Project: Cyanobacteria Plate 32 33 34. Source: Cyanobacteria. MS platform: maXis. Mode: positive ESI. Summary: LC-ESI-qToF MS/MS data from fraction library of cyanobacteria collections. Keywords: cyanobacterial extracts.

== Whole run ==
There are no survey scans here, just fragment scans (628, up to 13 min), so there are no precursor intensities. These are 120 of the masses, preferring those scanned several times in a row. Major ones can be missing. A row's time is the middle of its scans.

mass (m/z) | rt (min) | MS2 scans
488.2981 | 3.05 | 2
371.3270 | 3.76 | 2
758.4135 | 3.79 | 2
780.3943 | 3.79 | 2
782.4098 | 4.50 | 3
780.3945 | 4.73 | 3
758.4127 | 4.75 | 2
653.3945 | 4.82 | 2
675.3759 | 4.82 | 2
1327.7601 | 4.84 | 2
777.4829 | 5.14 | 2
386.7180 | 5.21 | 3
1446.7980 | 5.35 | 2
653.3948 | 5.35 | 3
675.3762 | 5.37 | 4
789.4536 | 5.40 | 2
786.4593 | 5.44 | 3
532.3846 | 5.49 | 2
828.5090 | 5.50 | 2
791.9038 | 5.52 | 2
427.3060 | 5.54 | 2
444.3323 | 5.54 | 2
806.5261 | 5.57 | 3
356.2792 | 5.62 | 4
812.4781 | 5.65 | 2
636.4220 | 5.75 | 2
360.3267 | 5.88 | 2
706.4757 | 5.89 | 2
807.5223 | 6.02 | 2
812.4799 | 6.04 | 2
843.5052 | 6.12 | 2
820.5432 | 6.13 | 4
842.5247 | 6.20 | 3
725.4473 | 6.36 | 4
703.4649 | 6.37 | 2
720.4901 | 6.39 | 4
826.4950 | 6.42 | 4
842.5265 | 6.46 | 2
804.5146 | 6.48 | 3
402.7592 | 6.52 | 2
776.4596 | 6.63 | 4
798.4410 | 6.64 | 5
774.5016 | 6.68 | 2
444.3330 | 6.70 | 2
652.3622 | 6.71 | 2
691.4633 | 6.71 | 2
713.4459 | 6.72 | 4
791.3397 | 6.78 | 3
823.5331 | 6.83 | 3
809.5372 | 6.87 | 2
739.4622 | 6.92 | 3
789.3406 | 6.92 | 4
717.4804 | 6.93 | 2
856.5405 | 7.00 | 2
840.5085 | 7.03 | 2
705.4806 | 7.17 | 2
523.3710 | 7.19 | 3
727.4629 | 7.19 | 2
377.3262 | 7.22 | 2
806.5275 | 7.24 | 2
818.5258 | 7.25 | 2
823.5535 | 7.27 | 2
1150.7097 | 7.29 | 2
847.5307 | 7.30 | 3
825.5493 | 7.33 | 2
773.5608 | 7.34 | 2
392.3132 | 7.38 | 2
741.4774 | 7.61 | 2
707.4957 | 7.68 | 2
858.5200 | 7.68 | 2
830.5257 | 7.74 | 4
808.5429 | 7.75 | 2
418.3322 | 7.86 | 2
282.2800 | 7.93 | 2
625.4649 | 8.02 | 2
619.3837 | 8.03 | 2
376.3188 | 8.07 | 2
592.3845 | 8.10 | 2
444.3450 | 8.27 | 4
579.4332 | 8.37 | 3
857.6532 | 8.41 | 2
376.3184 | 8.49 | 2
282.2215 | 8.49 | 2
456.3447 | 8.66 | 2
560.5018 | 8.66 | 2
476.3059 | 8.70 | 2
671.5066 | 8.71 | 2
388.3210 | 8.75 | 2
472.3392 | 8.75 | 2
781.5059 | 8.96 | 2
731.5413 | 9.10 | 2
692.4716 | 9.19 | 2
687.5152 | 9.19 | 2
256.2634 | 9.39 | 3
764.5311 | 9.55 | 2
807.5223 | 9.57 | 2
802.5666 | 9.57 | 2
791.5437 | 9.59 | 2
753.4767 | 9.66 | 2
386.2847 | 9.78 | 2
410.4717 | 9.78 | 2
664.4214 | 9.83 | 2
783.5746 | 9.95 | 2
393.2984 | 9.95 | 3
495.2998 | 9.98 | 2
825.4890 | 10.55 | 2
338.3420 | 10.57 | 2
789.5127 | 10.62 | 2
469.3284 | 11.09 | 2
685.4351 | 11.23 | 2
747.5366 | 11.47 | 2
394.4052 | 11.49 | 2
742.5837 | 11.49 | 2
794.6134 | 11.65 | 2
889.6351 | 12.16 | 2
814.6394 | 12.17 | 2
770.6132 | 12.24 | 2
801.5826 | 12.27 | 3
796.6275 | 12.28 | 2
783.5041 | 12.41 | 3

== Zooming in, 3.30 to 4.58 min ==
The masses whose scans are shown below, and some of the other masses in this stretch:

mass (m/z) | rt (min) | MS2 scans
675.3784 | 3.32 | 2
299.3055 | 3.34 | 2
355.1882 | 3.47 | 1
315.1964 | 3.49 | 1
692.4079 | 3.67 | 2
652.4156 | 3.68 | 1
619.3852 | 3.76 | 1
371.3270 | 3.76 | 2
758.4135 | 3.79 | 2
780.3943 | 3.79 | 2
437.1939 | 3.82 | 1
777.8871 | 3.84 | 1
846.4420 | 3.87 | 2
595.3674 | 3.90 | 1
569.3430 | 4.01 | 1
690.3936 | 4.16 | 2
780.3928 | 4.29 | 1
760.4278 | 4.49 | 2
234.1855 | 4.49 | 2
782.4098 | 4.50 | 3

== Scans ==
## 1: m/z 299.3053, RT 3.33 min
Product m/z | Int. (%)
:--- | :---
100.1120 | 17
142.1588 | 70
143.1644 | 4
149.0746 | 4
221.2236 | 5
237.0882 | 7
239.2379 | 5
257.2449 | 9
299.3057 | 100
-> [M+H]+ of C18H38N2O; best candidate, uncertain: N,N-dibutyl-2-(dibutylamino)acetamide, CCCCN(CCCC)CC(=O)N(CCCC)CCCC. Estimated probability 0.52. Class: Carboxylic acids and derivatives.
Peaks:
  100.1120: C6H14N+
  142.1588: C9H20N+
  239.2379: C16H31O+ (loss of C2H8N2)
  299.3057: C18H39N2O+ precursor
Chance of each structure for C18H38N2O [M+H]+:
  N,N-dibutyl-2-(dibutylamino)acetamide, CCCCN(CCCC)CC(=O)N(CCCC)CCCC, p=0.52
  none of these, p=0.48

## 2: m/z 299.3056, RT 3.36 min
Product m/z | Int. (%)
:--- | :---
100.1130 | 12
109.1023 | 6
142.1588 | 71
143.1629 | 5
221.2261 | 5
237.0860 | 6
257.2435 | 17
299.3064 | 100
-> [M+H]+ of C18H38N2O; best candidate, uncertain: N,N-dibutyl-2-(dibutylamino)acetamide, CCCCN(CCCC)CC(=O)N(CCCC)CCCC. Estimated probability 0.52. Class: Carboxylic acids and derivatives.
Peaks:
  100.1130: C6H14N+
  142.1588: C9H20N+
  221.2261: C16H29+
  299.3064: C18H39N2O+ precursor
Chance of each structure for C18H38N2O [M+H]+:
  N,N-dibutyl-2-(dibutylamino)acetamide, CCCCN(CCCC)CC(=O)N(CCCC)CCCC, p=0.52
  none of these, p=0.48

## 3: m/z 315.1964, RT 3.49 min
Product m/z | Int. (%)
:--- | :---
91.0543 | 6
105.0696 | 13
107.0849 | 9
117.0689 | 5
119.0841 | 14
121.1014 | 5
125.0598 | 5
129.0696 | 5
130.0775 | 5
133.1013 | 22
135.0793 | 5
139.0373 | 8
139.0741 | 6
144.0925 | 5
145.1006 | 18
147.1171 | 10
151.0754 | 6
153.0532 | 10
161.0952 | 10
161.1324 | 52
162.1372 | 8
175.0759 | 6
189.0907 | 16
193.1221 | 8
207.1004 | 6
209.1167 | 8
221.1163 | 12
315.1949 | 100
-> Composition C20H27O3+; not identified further. Estimated probability 0.91.
Peaks:
  91.0543: C7H7+
  105.0696: C8H9+
  107.0849: C8H11+
  117.0689: C9H9+
  121.1014: C9H13+
  125.0598: C7H9O2+
  129.0696: C10H9+
  133.1013: C10H13+
  135.0793: C9H11O+
  145.1006: C11H13+
  147.1171: C11H15+
  151.0754: C9H11O2+
  161.0952: C11H13O+
  161.1324: C12H17+
  175.0759: C11H11O2+
  189.0907: C12H13O2+
  193.1221: C12H17O2+
  207.1004: C12H15O3+
  209.1167: C12H17O3+
  221.1163: C13H17O3+ (loss of C7H10)
  315.1949: C20H27O3+ precursor

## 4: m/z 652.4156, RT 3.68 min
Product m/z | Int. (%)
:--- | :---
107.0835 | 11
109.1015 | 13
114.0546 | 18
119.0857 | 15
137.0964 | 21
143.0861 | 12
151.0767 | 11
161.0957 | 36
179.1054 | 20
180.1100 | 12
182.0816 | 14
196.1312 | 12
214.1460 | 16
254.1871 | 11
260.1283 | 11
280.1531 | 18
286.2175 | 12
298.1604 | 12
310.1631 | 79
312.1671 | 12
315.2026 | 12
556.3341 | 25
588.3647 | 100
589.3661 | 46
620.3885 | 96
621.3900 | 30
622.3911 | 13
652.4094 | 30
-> Losses from the precursor: CH4O to 620.3885. Fragments with one fitting formula: 143.0861 C11H11+, 137.0964 C9H13O+, 119.0857 C9H11+, 114.0546 C5H8NO2+, 109.1015 C8H13+. No formula scored well. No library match.

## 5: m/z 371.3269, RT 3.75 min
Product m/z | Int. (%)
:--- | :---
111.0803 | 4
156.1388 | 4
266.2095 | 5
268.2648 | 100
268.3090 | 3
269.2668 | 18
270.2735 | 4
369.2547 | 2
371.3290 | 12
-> Tentative composition C21H43N2O3+. Estimated probability 0.77.
Peaks:
  156.1388: C9H18NO+
  268.2648: C17H34NO+
  371.3290: C21H43N2O3+ precursor

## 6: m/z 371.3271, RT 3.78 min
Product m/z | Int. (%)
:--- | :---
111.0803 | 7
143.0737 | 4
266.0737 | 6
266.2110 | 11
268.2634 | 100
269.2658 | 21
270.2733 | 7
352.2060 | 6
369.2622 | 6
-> Tentative composition C21H43N2O3+. Estimated probability 0.77.
Peaks:
  111.0803: C7H11O+
  268.2634: C17H34NO+

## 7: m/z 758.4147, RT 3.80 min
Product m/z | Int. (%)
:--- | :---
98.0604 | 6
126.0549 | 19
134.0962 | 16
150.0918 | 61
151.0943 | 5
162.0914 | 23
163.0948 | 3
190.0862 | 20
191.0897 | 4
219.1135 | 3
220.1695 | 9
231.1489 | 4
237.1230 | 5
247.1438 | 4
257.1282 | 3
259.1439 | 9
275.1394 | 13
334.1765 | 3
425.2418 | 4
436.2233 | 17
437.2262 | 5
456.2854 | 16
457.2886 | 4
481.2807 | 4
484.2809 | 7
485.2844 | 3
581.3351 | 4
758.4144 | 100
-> Ion C42H56N5O8+, likely [M+H]+ of C42H55N5O8; structure open. Estimated probability 0.99. Class: Peptidomimetics.
Peaks:
  98.0604: C5H8NO+
  126.0549: C6H8NO2+
  134.0962: C9H12N+
  150.0918: C9H12NO+
  162.0914: C10H12NO+
  190.0862: C11H12NO2+
  219.1135: C12H15N2O2+
  220.1695: C14H22NO+
  231.1489: C14H19N2O+
  237.1230: C12H17N2O3+
  247.1438: C14H19N2O2+
  257.1282: C15H17N2O2+
  259.1439: C15H19N2O2+
  275.1394: C15H19N2O3+
  334.1765: C17H24N3O4+
  436.2233: C25H30N3O4+
  456.2854: C26H38N3O4+
  484.2809: C27H38N3O5+
  758.4144: C42H56N5O8+ precursor

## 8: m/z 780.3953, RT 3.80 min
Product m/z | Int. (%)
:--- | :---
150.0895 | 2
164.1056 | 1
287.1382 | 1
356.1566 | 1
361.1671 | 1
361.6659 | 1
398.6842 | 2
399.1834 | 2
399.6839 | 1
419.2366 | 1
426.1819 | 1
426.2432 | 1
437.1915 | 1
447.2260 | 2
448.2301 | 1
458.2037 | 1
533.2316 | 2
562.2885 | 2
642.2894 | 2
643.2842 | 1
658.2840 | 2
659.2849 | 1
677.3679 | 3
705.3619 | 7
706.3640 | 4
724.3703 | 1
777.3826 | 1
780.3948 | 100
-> Comes out with scan 7, and the two masses fit one molecule, C42H55N5O8, as [M+H]+ there and [M+Na]+ here. The ion is then C42H55N5NaO8+.
Peaks:
  150.0895: C7H13NNaO+
  705.3619: C40H50N4NaO6+ (loss of C2H5NO2)
  706.3640: C41H48N5O6+
  780.3948: C42H55N5NaO8+ precursor

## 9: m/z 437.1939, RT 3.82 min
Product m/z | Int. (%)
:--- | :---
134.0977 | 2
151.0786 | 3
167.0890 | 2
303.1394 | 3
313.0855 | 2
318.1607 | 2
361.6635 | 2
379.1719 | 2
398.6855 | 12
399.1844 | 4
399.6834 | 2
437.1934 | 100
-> Tentative composition C24H30NaO6+. This scan alone may not settle the call.

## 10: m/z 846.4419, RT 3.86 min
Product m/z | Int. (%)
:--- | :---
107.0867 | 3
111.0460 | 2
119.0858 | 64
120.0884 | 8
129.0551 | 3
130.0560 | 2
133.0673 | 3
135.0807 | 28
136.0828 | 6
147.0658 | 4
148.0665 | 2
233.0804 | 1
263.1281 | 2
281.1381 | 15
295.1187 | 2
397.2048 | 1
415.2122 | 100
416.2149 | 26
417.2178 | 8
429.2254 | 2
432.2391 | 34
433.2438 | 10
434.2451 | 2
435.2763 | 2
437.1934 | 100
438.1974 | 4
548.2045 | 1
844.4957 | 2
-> Tentative composition C48H64NO12+. This ion alone may not settle the call. Estimated probability 0.68.
Peaks:
  119.0858: C9H11+
  135.0807: C9H11O+
  147.0658: C6H11O4+
  281.1381: C15H21O5+
  415.2122: C24H31O6+
  432.2391: C24H34NO6+
  437.1934: C26H29O6+

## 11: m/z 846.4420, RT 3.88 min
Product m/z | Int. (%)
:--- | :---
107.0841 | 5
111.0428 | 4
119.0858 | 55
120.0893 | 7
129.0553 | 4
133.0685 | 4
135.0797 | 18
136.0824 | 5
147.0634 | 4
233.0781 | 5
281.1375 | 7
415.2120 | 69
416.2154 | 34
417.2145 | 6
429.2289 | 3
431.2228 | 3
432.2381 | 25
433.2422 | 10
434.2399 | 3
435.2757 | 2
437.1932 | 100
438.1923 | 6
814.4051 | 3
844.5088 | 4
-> Tentative composition C48H64NO12+. This ion alone may not settle the call. Estimated probability 0.70.
Peaks:
  119.0858: C9H11+
  129.0553: C6H9O3+
  135.0797: C9H11O+
  281.1375: C15H21O5+
  415.2120: C24H31O6+
  432.2381: C24H34NO6+
  437.1932: C26H29O6+
  438.1923: C25H28NO6+

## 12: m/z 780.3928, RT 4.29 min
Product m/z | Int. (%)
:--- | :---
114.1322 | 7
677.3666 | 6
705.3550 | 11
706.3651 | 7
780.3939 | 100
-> Tentative composition C42H55N5NaO8+. This scan alone may not settle the call. Estimated probability 0.61.
Peaks:
  705.3550: C41H50N2NaO7+ (loss of CH5N3O)
  706.3651: C40H51N4NaO6+•
  780.3939: C42H55N5NaO8+ precursor

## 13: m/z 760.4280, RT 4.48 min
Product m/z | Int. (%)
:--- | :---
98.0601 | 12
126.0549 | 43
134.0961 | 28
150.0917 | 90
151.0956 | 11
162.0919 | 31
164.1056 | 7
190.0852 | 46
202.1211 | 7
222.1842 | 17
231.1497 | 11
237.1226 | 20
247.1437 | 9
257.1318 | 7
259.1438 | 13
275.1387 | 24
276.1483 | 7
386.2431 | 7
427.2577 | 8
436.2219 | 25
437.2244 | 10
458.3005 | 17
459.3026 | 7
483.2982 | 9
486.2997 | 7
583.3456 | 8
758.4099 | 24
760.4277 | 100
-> Ion C42H58N5O8+, likely [M+H]+ of C42H57N5O8; structure open. Estimated probability 0.96. Class: Peptidomimetics.
Peaks:
  98.0601: C5H8NO+
  126.0549: C6H8NO2+
  134.0961: C9H12N+
  150.0917: C9H12NO+
  162.0919: C10H12NO+
  190.0852: C11H12NO2+
  222.1842: C14H24NO+
  231.1497: C14H19N2O+
  237.1226: C12H17N2O3+
  247.1437: C14H19N2O2+
  257.1318: C20H17+
  259.1438: C15H19N2O2+
  275.1387: C15H19N2O3+
  276.1483: C18H18N3+
  386.2431: C22H32N3O3+
  436.2219: C25H30N3O4+
  458.3005: C26H40N3O4+
  486.2997: C32H40NO3+
  760.4277: C42H58N5O8+ precursor

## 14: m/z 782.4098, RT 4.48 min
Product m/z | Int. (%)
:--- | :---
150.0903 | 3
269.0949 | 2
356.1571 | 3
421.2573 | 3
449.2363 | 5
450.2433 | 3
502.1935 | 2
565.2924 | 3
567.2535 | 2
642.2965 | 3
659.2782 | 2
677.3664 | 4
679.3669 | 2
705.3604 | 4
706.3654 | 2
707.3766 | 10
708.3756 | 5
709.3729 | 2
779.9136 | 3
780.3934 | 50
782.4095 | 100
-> Comes out with scan 13, and together they fit one molecule, C42H57N5O8, as [M+H]+ there and [M+Na]+ here. That would make the ion C42H57N5NaO8+.

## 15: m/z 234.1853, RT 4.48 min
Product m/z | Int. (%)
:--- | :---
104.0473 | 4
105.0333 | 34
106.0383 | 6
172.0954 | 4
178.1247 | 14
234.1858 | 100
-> Composition C15H24NO+; not identified further. Estimated probability 0.97. Class: Benzene and substituted derivatives. This scan alone may not settle the call.
Peaks:
  105.0333: C7H5O+
  234.1858: C15H24NO+ precursor

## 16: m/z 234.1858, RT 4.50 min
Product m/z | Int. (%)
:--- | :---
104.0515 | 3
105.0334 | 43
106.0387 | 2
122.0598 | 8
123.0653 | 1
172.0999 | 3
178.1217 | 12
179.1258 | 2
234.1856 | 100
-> [M+H]+ of C15H23NO; best candidate, uncertain: N,N-dibutylbenzamide, CCCCN(CCCC)C(=O)c1ccccc1. Estimated probability 0.51. Class: Benzene and substituted derivatives.
Peaks:
  105.0334: C7H5O+
  122.0598: C7H8NO+
  178.1217: C11H16NO+ (loss of C4H8)
  234.1856: C15H24NO+ precursor
Chance of each structure for C15H23NO [M+H]+:
  N,N-dibutylbenzamide, CCCCN(CCCC)C(=O)c1ccccc1, p=0.51
  none of these, p=0.49

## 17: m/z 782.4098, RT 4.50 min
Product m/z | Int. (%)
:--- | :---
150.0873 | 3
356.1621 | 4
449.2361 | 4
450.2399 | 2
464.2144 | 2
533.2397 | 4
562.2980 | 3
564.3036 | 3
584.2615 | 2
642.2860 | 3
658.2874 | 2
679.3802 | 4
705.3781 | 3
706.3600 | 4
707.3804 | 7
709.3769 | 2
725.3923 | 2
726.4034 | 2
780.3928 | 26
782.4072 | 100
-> Comes out with scan 13, and together they fit one molecule, C42H57N5O8, as [M+H]+ there and [M+Na]+ here. So this ion is probably C42H57N5NaO8+.
Peaks:
  150.0873: C4H12N3O3+
  679.3802: C39H52N4NaO5+
  705.3781: C37H54N4NaO8+ (loss of C5H3N)
  726.4034: C41H57N3NaO7+ (loss of CN2O)
  782.4072: C42H57N5NaO8+ precursor

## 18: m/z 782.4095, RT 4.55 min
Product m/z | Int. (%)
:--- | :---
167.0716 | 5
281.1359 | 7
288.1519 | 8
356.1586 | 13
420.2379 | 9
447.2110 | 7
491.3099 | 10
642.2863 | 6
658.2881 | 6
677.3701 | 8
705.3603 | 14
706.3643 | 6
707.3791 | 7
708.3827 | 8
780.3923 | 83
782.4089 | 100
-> Appears at about the same time as scan 13, and the two masses fit one molecule, C42H57N5O8, as [M+H]+ there and [M+Na]+ here. That would make the ion C42H57N5NaO8+.

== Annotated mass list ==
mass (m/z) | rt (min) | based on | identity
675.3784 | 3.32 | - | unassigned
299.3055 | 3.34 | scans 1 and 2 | tentatively N,N-dibutyl-2-(dibutylamino)acetamide, C18H38N2O [M+H]+
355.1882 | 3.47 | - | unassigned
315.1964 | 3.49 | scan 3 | C20H27O3+
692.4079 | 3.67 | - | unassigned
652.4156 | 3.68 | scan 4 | unassigned
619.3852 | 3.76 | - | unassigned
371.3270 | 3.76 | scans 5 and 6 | tentatively C21H43N2O3+
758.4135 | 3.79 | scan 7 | probably C42H55N5O8 [M+H]+
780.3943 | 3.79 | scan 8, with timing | probably [M+Na]+ of the molecule that gives 758.4135 (C42H55N5O8)
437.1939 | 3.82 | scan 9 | tentatively C24H30NaO6+
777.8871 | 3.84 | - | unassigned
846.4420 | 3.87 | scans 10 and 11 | tentatively C48H64NO12+
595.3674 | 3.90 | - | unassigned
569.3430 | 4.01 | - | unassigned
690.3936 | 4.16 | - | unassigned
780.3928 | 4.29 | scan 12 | tentatively C42H55N5NaO8+
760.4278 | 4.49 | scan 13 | probably C42H57N5O8 [M+H]+
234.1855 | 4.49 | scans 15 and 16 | tentatively N,N-dibutylbenzamide, C15H23NO [M+H]+, usually a lab contaminant
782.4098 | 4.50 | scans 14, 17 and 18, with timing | probably [M+Na]+ of the molecule that gives 760.4278 (C42H57N5O8)

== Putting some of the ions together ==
- At 3.79 min, 2 masses probably come from one molecule, C42H55N5O8: 758.4135 [M+H]+ and 780.3943 [M+Na]+.
- At 4.49 min, 2 masses probably come from one molecule, C42H57N5O8: 760.4278 [M+H]+ and 782.4098 [M+Na]+.